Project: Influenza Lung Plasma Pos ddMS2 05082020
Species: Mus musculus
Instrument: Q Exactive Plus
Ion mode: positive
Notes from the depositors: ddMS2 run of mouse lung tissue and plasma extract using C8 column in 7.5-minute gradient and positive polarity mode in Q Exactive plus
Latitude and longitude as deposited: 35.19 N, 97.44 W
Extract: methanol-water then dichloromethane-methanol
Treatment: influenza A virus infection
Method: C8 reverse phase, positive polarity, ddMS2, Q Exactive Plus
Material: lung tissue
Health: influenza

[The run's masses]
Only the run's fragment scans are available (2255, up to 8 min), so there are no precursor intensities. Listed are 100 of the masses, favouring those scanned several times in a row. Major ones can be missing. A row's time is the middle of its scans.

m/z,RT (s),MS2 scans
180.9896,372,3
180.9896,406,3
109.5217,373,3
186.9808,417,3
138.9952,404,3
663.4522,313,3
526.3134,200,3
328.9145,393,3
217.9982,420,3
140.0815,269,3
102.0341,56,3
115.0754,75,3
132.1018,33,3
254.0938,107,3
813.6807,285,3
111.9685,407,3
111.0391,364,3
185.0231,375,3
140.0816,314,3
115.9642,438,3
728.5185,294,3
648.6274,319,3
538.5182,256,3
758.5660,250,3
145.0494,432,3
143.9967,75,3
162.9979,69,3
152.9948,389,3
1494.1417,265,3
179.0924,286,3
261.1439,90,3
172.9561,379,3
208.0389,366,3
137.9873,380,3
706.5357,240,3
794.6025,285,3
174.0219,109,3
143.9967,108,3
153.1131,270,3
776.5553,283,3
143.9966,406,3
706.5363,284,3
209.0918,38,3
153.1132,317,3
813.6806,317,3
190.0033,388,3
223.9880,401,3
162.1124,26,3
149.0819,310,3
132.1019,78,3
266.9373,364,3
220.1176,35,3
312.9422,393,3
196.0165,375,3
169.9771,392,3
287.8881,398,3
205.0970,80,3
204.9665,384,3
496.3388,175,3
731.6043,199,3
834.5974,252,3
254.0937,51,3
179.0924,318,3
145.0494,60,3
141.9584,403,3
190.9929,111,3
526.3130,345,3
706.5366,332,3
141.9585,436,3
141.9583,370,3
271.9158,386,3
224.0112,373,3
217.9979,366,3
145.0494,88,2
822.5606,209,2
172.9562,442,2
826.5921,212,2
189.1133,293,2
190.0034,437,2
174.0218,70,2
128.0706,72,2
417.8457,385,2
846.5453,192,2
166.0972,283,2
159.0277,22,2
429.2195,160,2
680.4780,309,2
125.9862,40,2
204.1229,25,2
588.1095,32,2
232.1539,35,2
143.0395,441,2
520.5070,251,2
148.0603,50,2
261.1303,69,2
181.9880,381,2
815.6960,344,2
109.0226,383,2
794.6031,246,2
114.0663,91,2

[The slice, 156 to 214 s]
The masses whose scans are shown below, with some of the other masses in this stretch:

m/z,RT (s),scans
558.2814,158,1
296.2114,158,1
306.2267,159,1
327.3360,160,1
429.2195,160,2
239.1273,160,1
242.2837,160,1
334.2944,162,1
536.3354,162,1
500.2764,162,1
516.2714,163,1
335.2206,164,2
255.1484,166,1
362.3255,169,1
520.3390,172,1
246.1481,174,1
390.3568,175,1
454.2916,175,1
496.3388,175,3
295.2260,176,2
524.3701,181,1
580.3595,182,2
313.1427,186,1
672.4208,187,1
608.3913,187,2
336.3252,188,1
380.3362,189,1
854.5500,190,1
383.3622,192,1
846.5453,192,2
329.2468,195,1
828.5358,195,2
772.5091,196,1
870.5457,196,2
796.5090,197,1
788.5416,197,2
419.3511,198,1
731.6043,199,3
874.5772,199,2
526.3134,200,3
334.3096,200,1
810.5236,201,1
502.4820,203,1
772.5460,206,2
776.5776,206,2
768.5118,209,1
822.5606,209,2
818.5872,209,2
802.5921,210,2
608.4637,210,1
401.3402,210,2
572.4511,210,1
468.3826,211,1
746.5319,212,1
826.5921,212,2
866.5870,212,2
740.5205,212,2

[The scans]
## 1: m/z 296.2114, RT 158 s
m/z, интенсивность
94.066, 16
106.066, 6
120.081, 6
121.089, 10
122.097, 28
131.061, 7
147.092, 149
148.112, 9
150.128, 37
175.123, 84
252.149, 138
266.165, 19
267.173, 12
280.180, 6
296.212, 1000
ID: Likely formula C19H25N3 ([M+H]+, ion C19H26N3+). Estimated probability 1.00.
Fragment ions: 94.066 C6H8N+ | 106.066 C7H8N+ loss of C12H18N2 | 120.081 C8H10N+ loss of C11H16N2 | 122.097 C8H12N+ loss of C11H14N2 | 131.061 C8H7N2+ loss of C11H19N | 147.092 C9H11N2+ loss of C10H15N | 148.112 C10H14N+ loss of C9H12N2 | 150.128 C10H16N+ loss of C9H10N2 | 175.123 C11H15N2+ loss of C8H11N | 252.149 C16H18N3+ loss of C3H8 | 266.165 C17H20N3+ loss of C2H6 | 296.212 C19H26N3+ precursor
Possible structures for C19H25N3 [M+H]+ (probability): 17% CCNc1ccc(C(=N)c2ccc(N(CC)CC)cc2)cc1 (in silico) | 11% CCN(CC)c1ccc(C(=N)c2ccc(N(C)C)cc2)cc1 | 72% none of these

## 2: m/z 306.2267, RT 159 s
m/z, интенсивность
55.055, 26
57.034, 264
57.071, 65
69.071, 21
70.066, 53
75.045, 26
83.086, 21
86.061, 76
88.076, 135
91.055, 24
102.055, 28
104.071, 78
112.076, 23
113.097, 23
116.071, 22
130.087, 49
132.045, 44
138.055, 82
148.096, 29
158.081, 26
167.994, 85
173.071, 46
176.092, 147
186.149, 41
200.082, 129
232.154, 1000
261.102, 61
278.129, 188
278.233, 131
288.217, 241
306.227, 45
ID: Likely formula C15H31NO5 ([M+H]+, ion C15H32NO5+). Estimated probability 0.83.
Fragment ions: 57.034 C3H5O+ | 57.071 C4H9+ | 70.066 C4H8N+ | 86.061 C4H8NO+ | 88.076 C4H10NO+ | 104.071 C4H10NO2+ | 130.087 C6H12NO2+ loss of C9H20O3 | 138.055 C7H8NO2+ | 176.092 C7H14NO4+ loss of C8H18O | 186.149 C10H20NO2+ loss of C5H12O3 | 232.154 C11H22NO4+ loss of C4H10O | 278.233 C14H32NO4+ loss of CO | 288.217 C15H30NO4+ loss of H2O | 306.227 C15H32NO5+ precursor
Possible structures for C15H31NO5 [M+H]+ (probability): 14% CCCCOCC(O)CN(C=O)CC(O)COCCCC (in silico) | 86% none of these

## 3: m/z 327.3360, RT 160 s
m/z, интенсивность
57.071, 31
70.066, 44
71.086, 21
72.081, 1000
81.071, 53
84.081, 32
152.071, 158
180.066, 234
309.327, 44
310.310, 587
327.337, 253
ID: Likely formula C20H42N2O ([M+H]+, ion C20H43N2O+). Estimated probability 0.97.
Fragment ions: 70.066 C4H8N+ | 72.081 C4H10N+ | 81.071 C6H9+ | 309.327 C20H41N2+ loss of H2O | 310.310 C20H40NO+ loss of NH3 | 327.337 C20H43N2O+ precursor

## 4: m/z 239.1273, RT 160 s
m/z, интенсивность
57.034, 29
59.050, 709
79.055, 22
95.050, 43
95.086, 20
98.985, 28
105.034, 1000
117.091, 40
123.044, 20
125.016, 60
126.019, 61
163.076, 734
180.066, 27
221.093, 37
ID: Likely formula C13H18O4 ([M+H]+, ion C13H19O4+). Estimated probability 0.96.
Fragment ions: 59.050 C3H7O+ loss of C10H12O3 | 95.050 C6H7O+ loss of C7H12O3 | 105.034 C7H5O+ loss of C6H14O3 | 163.076 C10H11O2+ loss of C3H8O2
Possible structures for C13H18O4 [M+H]+ (probability): 14% 2-[2-(2-methoxyethoxy)ethoxy]-1-phenylethanone, COCCOCCOCC(=O)c1ccccc1 | 9% 1-(2-hydroxypropoxy)propan-2-yl benzoate, CC(O)COCC(C)OC(=O)c1ccccc1 | 77% none of these

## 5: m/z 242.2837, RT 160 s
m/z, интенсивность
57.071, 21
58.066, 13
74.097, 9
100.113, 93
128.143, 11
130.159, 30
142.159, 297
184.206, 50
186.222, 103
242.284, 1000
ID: Tetrabutylammonium, C16H36N, [M]+, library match (level 2). SMILES CCCC[N+](CCCC)(CCCC)CCCC. Compound class: Organic nitrogen compounds / Organonitrogen compounds.
Fragment ions: 74.097 C4H12N+ loss of C12H24 | 100.113 C6H14N+ loss of C10H22 | 128.143 C8H18N+ loss of C8H18 | 130.159 C8H20N+ loss of C8H16 | 142.159 C9H20N+ loss of C7H16 | 184.206 C12H26N+ loss of C4H10 | 186.222 C12H28N+ loss of C4H8 | 242.284 C16H36N+ precursor

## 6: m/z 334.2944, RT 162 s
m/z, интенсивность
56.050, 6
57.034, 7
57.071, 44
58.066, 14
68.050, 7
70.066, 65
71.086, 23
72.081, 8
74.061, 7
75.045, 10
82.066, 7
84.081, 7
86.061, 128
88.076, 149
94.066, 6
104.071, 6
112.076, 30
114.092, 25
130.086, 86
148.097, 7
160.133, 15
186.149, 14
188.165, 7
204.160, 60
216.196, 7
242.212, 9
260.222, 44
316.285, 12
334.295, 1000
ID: Composition C18H40NO4+; not identified further. Estimated probability 1.00.
Fragment ions: 56.050 C3H6N+ | 57.034 C3H5O+ | 57.071 C4H9+ | 58.066 C3H8N+ | 68.050 C4H6N+ | 70.066 C4H8N+ | 71.086 C5H11+ | 72.081 C4H10N+ | 74.061 C3H8NO+ | 75.045 C3H7O2+ | 82.066 C5H8N+ | 84.081 C5H10N+ | 86.061 C4H8NO+ | 88.076 C4H10NO+ | 94.066 C6H8N+ | 104.071 C4H10NO2+ | 112.076 C6H10NO+ | 114.092 C6H12NO+ | 130.086 C6H12NO2+ | 148.097 C6H14NO3+ loss of C12H26O | 160.133 C8H18NO2+ loss of C10H22O2 | 188.165 C10H22NO2+ loss of C8H18O2 | 204.160 C10H22NO3+ loss of C8H18O | 216.196 C12H26NO2+ loss of C6H14O2 | 260.222 C14H30NO3+ loss of C4H10O | 316.285 C18H38NO3+ loss of H2O | 334.295 C18H40NO4+ precursor

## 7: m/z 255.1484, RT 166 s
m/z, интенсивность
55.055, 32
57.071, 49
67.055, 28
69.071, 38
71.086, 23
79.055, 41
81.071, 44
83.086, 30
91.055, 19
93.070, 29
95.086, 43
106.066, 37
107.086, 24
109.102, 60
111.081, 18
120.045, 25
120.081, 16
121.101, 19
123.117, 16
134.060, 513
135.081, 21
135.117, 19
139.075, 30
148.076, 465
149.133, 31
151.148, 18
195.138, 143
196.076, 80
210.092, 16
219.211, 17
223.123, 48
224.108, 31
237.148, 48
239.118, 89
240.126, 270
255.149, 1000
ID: [M+H]+ of C16H18N2O; best candidate, uncertain: N,N-dimethyl-4-[4-(methylamino)benzoyl]aniline, CNc1ccc(C(=O)c2ccc(N(C)C)cc2)cc1. Estimated probability 0.61. Class: Benzene and substituted derivatives.
Fragment ions: 55.055 C4H7+ | 57.071 C4H9+ loss of C12H10N2O | 67.055 C5H7+ loss of C11H12N2O | 69.071 C5H9+ loss of C11H10N2O | 71.086 C5H11+ loss of C11H8N2O | 79.055 C6H7+ loss of C10H12N2O | 81.071 C6H9+ loss of C10H10N2O | 83.086 C6H11+ loss of C10H8N2O | 93.070 C7H9+ loss of C9H10N2O | 95.086 C7H11+ loss of C9H8N2O | 106.066 C7H8N+ loss of C9H11NO | 107.086 C8H11+ loss of C8H8N2O | 109.102 C8H13+ loss of C8H6N2O | 120.045 C7H6NO+ loss of C9H13N | 134.060 C8H8NO+ loss of C8H11N | 135.081 C9H11O+ loss of C7H8N2 | 148.076 C9H10NO+ loss of C7H9N | 196.076 C13H10NO+ loss of C3H9N | 224.108 C15H14NO+ loss of CH5N | 239.118 C15H15N2O+ loss of CH4 | 240.126 C15H16N2O+• | 255.149 C16H19N2O+ precursor
Possible structures for C16H18N2O [M+H]+ (probability): 61% N,N-dimethyl-4-[4-(methylamino)benzoyl]aniline, CNc1ccc(C(=O)c2ccc(N(C)C)cc2)cc1 | 39% none of these

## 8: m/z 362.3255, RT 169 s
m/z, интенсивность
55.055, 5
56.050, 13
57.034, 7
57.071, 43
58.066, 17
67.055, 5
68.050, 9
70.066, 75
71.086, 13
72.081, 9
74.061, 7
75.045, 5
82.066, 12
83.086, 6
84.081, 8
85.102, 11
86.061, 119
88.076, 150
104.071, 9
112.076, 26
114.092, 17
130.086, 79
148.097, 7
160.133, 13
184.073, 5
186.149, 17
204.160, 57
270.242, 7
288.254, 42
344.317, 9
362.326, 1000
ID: Composition C20H44NO4+; not identified further. Estimated probability 0.99.
Fragment ions: 56.050 C3H6N+ | 57.034 C3H5O+ | 57.071 C4H9+ | 58.066 C3H8N+ | 68.050 C4H6N+ | 70.066 C4H8N+ | 71.086 C5H11+ | 72.081 C4H10N+ | 74.061 C3H8NO+ | 82.066 C5H8N+ | 84.081 C5H10N+ | 85.102 C6H13+ | 86.061 C4H8NO+ | 88.076 C4H10NO+ | 104.071 C4H10NO2+ | 112.076 C6H10NO+ | 114.092 C6H12NO+ | 130.086 C6H12NO2+ | 148.097 C6H14NO3+ | 160.133 C8H18NO2+ | 186.149 C10H20NO2+ | 204.160 C10H22NO3+ loss of C10H22O | 288.254 C16H34NO3+ loss of C4H10O | 344.317 C20H42NO3+ loss of H2O | 362.326 C20H44NO4+ precursor

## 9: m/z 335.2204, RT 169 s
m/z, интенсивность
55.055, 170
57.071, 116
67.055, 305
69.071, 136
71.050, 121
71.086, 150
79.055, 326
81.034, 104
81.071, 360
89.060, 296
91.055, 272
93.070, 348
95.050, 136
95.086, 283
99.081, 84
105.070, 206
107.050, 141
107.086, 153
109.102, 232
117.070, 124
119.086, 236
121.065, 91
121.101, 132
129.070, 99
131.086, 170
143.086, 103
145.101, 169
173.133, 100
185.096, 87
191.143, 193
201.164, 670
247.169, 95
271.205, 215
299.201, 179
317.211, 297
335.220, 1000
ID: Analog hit: alprostadil | CCCCCC(O)C=CC1C(O)CC(=O)C1CCCCCCC(=O)O | [M+H-H2O]+ | delta -2.0157 | -H2. Ion formula C20H31O4+. The link is tentative.
Fragment ions: 55.055 C4H7+ | 57.071 C4H9+ | 67.055 C5H7+ | 69.071 C5H9+ | 79.055 C6H7+ | 81.034 C5H5O+ | 81.071 C6H9+ | 91.055 C7H7+ | 93.070 C7H9+ | 95.050 C6H7O+ | 95.086 C7H11+ | 105.070 C8H9+ | 107.050 C7H7O+ | 107.086 C8H11+ | 109.102 C8H13+ | 117.070 C9H9+ | 119.086 C9H11+ | 121.065 C8H9O+ | 121.101 C9H13+ | 129.070 C10H9+ | 131.086 C10H11+ | 143.086 C11H11+ loss of C9H20O4 | 145.101 C11H13+ loss of C9H18O4 | 173.133 C13H17+ loss of C7H14O4 | 299.201 C20H27O2+ loss of 2 H2O | 317.211 C20H29O3+ loss of H2O | 335.220 C20H31O4+ precursor

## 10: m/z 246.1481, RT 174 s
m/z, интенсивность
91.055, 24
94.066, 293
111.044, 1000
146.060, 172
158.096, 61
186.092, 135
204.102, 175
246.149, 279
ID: Likely formula C15H19NO2 ([M+H]+, ion C15H20NO2+). Estimated probability 0.82.
Fragment ions: 94.066 C6H8N+ loss of C9H12O2 | 111.044 C6H7O2+ loss of C9H13N | 146.060 C9H8NO+ loss of C6H12O | 158.096 C11H12N+ loss of C4H8O2 | 186.092 C12H12NO+ loss of C3H8O | 204.102 C12H14NO2+ loss of C3H6 | 246.149 C15H20NO2+ precursor

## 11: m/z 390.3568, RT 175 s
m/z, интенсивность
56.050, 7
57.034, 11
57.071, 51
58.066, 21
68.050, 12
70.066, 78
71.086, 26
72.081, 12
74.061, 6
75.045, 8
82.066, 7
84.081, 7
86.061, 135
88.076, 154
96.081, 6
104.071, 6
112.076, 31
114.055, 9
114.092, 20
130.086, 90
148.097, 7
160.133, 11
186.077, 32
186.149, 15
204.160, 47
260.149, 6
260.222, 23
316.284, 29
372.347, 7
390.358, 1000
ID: Composition C22H48NO4+; not identified further. Estimated probability 0.99.
Fragment ions: 56.050 C3H6N+ | 57.034 C3H5O+ | 57.071 C4H9+ | 58.066 C3H8N+ | 68.050 C4H6N+ | 70.066 C4H8N+ | 71.086 C5H11+ | 72.081 C4H10N+ | 74.061 C3H8NO+ | 75.045 C3H7O2+ | 82.066 C5H8N+ | 84.081 C5H10N+ | 86.061 C4H8NO+ | 88.076 C4H10NO+ | 112.076 C6H10NO+ | 114.055 C5H8NO2+ | 114.092 C6H12NO+ | 130.086 C6H12NO2+ | 148.097 C6H14NO3+ | 160.133 C8H18NO2+ | 186.149 C10H20NO2+ | 204.160 C10H22NO3+ loss of C12H26O | 260.222 C14H30NO3+ loss of C8H18O | 372.347 C22H46NO3+ loss of H2O | 390.358 C22H48NO4+ precursor

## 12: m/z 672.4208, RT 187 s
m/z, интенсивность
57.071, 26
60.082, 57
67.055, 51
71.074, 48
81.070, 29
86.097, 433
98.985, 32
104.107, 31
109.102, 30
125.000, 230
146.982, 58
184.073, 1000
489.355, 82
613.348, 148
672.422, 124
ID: Composition C33H64NNaO9P+; not identified further. Another ion of the same compound would help confirm this. Estimated probability 0.97.
Fragment ions: 60.082 C3H10N+ | 67.055 C5H7+ | 86.097 C5H12N+ | 146.982 C2H5NaO4P+ | 489.355 C28H50NaO5+ loss of C5H14NO4P | 613.348 C30H55NaO9P+ loss of C3H9N | 672.422 C33H64NNaO9P+ precursor

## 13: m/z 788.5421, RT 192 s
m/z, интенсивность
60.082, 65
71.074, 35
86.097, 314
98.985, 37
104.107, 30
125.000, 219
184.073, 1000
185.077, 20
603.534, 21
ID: Likely the lipid PS 36:2 (C42H78NO10P, [M+H]+). Estimated probability 0.84.
Fragment ions: 60.082 C3H10N+ | 86.097 C5H12N+ | 125.000 C2H6O4P+ | 184.073 C5H15NO4P+

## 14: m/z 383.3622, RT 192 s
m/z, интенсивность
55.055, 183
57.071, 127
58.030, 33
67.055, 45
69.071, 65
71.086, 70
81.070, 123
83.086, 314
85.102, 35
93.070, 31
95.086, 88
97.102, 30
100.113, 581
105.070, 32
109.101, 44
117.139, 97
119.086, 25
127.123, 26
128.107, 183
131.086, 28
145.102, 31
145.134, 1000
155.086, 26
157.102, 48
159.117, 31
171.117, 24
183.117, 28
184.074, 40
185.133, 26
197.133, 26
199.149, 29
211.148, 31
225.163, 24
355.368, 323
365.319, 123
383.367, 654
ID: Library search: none. Ranked ion formulas (unconfirmed): C23H47N2O2+ 0.68. The first would be C23H46N2O2 as [M+H]+. Assuming C23H47N2O2+: peaks explained: 355.368 C22H47N2O+, 157.102 C12H13+, 145.134 C7H17N2O+, 128.107 C7H14NO+, 117.139 C6H17N2+, 109.101 C8H13+, 100.113 C6H14N+, 95.086 C7H11+, 83.086 C6H11+, 81.070 C6H9+, 71.086 C5H11+, 69.071 C5H9+, 67.055 C5H7+, 57.071 C4H9+, 55.055 C4H7+.

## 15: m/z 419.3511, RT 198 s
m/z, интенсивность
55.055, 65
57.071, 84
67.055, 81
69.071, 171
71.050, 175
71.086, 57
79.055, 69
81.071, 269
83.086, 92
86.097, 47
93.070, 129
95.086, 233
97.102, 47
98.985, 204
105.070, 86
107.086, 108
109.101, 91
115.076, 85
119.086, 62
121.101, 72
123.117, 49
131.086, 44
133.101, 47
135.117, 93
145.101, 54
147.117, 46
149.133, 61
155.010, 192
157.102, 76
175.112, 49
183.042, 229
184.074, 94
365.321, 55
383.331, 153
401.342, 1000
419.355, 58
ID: Composition C27H47O3+; not identified further. Estimated probability 1.00. Class: Steroids and steroid derivatives.
Fragment ions: 55.055 C4H7+ | 57.071 C4H9+ | 67.055 C5H7+ | 69.071 C5H9+ | 71.050 C4H7O+ | 71.086 C5H11+ | 79.055 C6H7+ | 81.071 C6H9+ | 83.086 C6H11+ | 93.070 C7H9+ | 95.086 C7H11+ | 97.102 C7H13+ | 105.070 C8H9+ | 107.086 C8H11+ | 109.101 C8H13+ | 115.076 C6H11O2+ | 119.086 C9H11+ | 121.101 C9H13+ | 123.117 C9H15+ | 131.086 C10H11+ | 133.101 C10H13+ | 135.117 C10H15+ | 145.101 C11H13+ | 147.117 C11H15+ | 149.133 C11H17+ | 157.102 C12H13+ | 175.112 C12H15O+ | 365.321 C27H41+ loss of 3 H2O | 383.331 C27H43O+ loss of 2 H2O | 401.342 C27H45O2+ loss of H2O | 419.355 C27H47O3+ precursor

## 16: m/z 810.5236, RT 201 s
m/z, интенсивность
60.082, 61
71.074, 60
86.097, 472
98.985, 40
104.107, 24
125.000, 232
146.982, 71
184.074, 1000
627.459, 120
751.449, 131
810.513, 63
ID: Appears at about the same time as scan 13, and the two masses fit one molecule, C42H78NO10P, as [M+H]+ there and [M+Na]+ here. From this scan alone: Composition C44H77NO10P+; not identified further. Estimated probability 0.99. Class: Glycerophospholipids.
Fragment ions: 60.082 C3H10N+ | 86.097 C5H12N+ | 98.985 H4O4P+ | 125.000 C2H6O4P+ | 184.074 C5H15NO4P+
Possible structures (probability): 9% CCCCCC=CCC1C=CC(=O)C1=CC1OC1CCCC(=O)OC(COC(=O)CCCCCCCCCCCCCCC)COP(=O)(O)OCC[N+](C)(C)C as [M]+ | 5% CCC=CCC=CC=CC(O)CCCCCCCC(=O)OCC(COP(=O)(O)OCC[N+](C)(C)C)OC(=O)CCCCCCCCc1oc(CCC)c(C)c1C as [M+H]+ | 4% CCC=CCC=CC=CC(O)CCCCCCCC(=O)OC(COC(=O)CCCCCCCCc1oc(CCC)c(C)c1C)COP(=O)(O)OCC[N+](C)(C)C as [M+H]+ | 3% CCC=CCC(O)C=CC=CCCCCCCCC(=O)OCC(COP(=O)(O)OCC[N+](C)(C)C)OC(=O)CCCCCCCCc1oc(CCC)c(C)c1C as [M+H]+ | 79% none of these

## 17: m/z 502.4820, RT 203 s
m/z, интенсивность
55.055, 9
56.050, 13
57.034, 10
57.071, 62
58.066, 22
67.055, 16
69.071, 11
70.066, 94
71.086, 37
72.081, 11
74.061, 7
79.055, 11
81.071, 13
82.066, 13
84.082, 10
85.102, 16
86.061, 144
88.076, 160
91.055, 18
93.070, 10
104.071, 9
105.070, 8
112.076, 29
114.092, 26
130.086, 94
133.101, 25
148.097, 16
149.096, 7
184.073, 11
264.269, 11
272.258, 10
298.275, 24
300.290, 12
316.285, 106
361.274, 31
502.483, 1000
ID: Likely formula C30H63NO4 ([M+H]+, ion C30H64NO4+). Estimated probability 0.91.
Fragment ions: 55.055 C4H7+ | 56.050 C3H6N+ | 57.034 C3H5O+ | 57.071 C4H9+ | 58.066 C3H8N+ | 67.055 C5H7+ | 69.071 C5H9+ | 70.066 C4H8N+ | 71.086 C5H11+ | 72.081 C4H10N+ | 74.061 C3H8NO+ | 79.055 C6H7+ | 81.071 C6H9+ | 82.066 C5H8N+ | 84.082 C5H10N+ | 85.102 C6H13+ | 86.061 C4H8NO+ | 88.076 C4H10NO+ | 91.055 C7H7+ | 93.070 C7H9+ | 104.071 C4H10NO2+ | 105.070 C8H9+ | 112.076 C6H10NO+ | 114.092 C6H12NO+ | 130.086 C6H12NO2+ | 133.101 C10H13+ | 148.097 C6H14NO3+ | 149.096 C10H13O+ | 264.269 C18H34N+ | 300.290 C18H38NO2+ | 316.285 C18H38NO3+ loss of C12H26O | 502.483 C30H64NO4+ precursor
Possible structures for C30H63NO4 [M+H]+ (probability): 20% CCCCCCCCCCCCOCC(O)CNCC(O)COCCCCCCCCCCCC (in silico) | 80% none of these

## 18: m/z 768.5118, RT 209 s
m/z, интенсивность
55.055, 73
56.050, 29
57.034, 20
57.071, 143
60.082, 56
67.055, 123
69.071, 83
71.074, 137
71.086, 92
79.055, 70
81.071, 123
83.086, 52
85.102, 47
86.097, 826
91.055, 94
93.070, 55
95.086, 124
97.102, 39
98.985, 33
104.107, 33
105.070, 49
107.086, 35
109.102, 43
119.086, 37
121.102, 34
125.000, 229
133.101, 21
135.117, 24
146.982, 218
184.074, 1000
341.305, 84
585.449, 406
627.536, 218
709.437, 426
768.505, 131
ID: Composition C40H76NNaO9P+; not identified further. Estimated probability 0.93. Class: Glycerophospholipids. Another ion of the same compound would help confirm this.
Fragment ions: 55.055 C4H7+ | 57.071 C4H9+ | 60.082 C3H10N+ | 67.055 C5H7+ | 69.071 C5H9+ | 71.086 C5H11+ | 79.055 C6H7+ | 81.071 C6H9+ | 83.086 C6H11+ | 85.102 C6H13+ | 86.097 C5H12N+ | 91.055 C7H7+ | 93.070 C7H9+ | 95.086 C7H11+ | 105.070 C8H9+ | 109.102 C8H13+ | 146.982 C2H5NaO4P+ | 627.536 C39H72NaO4+ loss of CH4NO5P

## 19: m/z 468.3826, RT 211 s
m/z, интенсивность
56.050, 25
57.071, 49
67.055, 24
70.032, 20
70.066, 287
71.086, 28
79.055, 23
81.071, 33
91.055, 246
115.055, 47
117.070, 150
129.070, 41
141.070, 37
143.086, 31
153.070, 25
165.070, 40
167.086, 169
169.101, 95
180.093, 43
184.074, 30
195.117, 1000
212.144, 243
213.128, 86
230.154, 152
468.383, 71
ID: Tentative composition C31H50NO2+. Estimated probability 0.74.
Fragment ions: 57.071 C4H9+ | 70.066 C4H8N+ | 91.055 C7H7+ | 115.055 C9H7+ | 117.070 C9H9+ | 129.070 C10H9+ | 167.086 C13H11+ | 169.101 C13H13+ | 195.117 C15H15+ | 212.144 C15H18N+ | 213.128 C15H17O+ | 230.154 C15H20NO+ | 468.383 C31H50NO2+ precursor

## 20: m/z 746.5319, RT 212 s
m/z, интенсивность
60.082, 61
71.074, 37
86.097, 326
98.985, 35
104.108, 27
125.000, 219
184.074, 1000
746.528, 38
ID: [M+H]+ of PC 32:2;O, C40H76NO9P. Estimated probability 0.97.
Fragment ions: 60.082 C3H10N+ | 86.097 C5H12N+ | 125.000 C2H6O4P+ | 184.074 C5H15NO4P+ | 746.528 C40H77NO9P+ precursor

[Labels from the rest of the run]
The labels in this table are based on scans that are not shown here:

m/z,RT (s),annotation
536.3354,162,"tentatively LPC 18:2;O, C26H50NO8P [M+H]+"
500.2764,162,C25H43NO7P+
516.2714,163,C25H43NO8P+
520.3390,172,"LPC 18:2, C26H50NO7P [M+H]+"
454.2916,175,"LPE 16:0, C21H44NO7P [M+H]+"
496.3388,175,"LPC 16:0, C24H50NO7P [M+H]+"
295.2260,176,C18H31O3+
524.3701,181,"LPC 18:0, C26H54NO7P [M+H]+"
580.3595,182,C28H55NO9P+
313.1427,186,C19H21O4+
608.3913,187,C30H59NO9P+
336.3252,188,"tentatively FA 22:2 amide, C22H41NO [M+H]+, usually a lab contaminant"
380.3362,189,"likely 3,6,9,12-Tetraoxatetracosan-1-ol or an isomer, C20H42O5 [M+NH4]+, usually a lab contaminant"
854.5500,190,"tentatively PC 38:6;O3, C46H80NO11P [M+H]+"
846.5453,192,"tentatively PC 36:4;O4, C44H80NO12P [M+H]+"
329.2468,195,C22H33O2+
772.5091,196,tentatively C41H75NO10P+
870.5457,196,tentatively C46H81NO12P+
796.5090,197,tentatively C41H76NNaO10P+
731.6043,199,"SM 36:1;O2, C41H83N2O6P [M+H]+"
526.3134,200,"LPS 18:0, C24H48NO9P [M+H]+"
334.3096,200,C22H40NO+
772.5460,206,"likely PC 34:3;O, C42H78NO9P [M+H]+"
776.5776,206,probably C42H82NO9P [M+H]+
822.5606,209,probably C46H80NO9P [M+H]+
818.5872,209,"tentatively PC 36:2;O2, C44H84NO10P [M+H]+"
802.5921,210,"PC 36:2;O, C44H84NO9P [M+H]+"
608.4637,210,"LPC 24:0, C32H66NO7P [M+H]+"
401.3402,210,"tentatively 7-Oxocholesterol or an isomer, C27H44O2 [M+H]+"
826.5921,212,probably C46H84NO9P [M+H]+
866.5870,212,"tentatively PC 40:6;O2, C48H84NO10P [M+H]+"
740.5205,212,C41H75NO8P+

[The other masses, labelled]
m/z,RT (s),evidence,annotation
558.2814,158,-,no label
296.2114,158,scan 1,probably C19H25N3 [M+H]+
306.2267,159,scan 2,probably C15H31NO5 [M+H]+
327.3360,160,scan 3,probably C20H42N2O [M+H]+
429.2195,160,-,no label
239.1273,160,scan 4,probably C13H18O4 [M+H]+
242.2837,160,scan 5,"putatively Tetrabutylammonium, C16H36N [M]+, usually a lab contaminant"
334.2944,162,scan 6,C18H40NO4+
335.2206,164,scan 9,C20H31O4+
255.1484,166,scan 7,"tentatively N,N-dimethyl-4-[4-(methylamino)benzoyl]aniline, C16H18N2O [M+H]+, usually a lab contaminant"
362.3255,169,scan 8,C20H44NO4+
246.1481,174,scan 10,probably C15H19NO2 [M+H]+
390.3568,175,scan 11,C22H48NO4+
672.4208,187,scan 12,probably C33H64NNaO9P+
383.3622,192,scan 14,no label
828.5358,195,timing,probably [M+H-H2O]+ of the molecule that gives 846.5453 (tentatively PC 36:4;O4)
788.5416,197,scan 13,"likely PS 36:2, C42H78NO10P [M+H]+"
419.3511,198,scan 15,C27H47O3+
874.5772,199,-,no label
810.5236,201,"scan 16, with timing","C44H77NO10P+, though it may just be [M+Na]+ of the molecule that gives 788.5416 (likely PS 36:2)"
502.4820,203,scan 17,probably C30H63NO4 [M+H]+
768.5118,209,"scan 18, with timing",probably [M+Na]+ of the molecule that gives 746.5319 (PC 32:2;O)
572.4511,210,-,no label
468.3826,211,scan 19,tentatively C31H50NO2+
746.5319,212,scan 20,"PC 32:2;O, C40H76NO9P [M+H]+"

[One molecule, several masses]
- At 192 s, 2 masses probably come from one molecule, tentatively PC 36:4;O4 (C44H80NO12P): 846.5453 [M+H]+ and 828.5358 [M+H-H2O]+.
- At 212 s, 2 masses probably come from one molecule, PC 32:2;O (C40H76NO9P): 746.5319 [M+H]+ and 768.5118 [M+Na]+.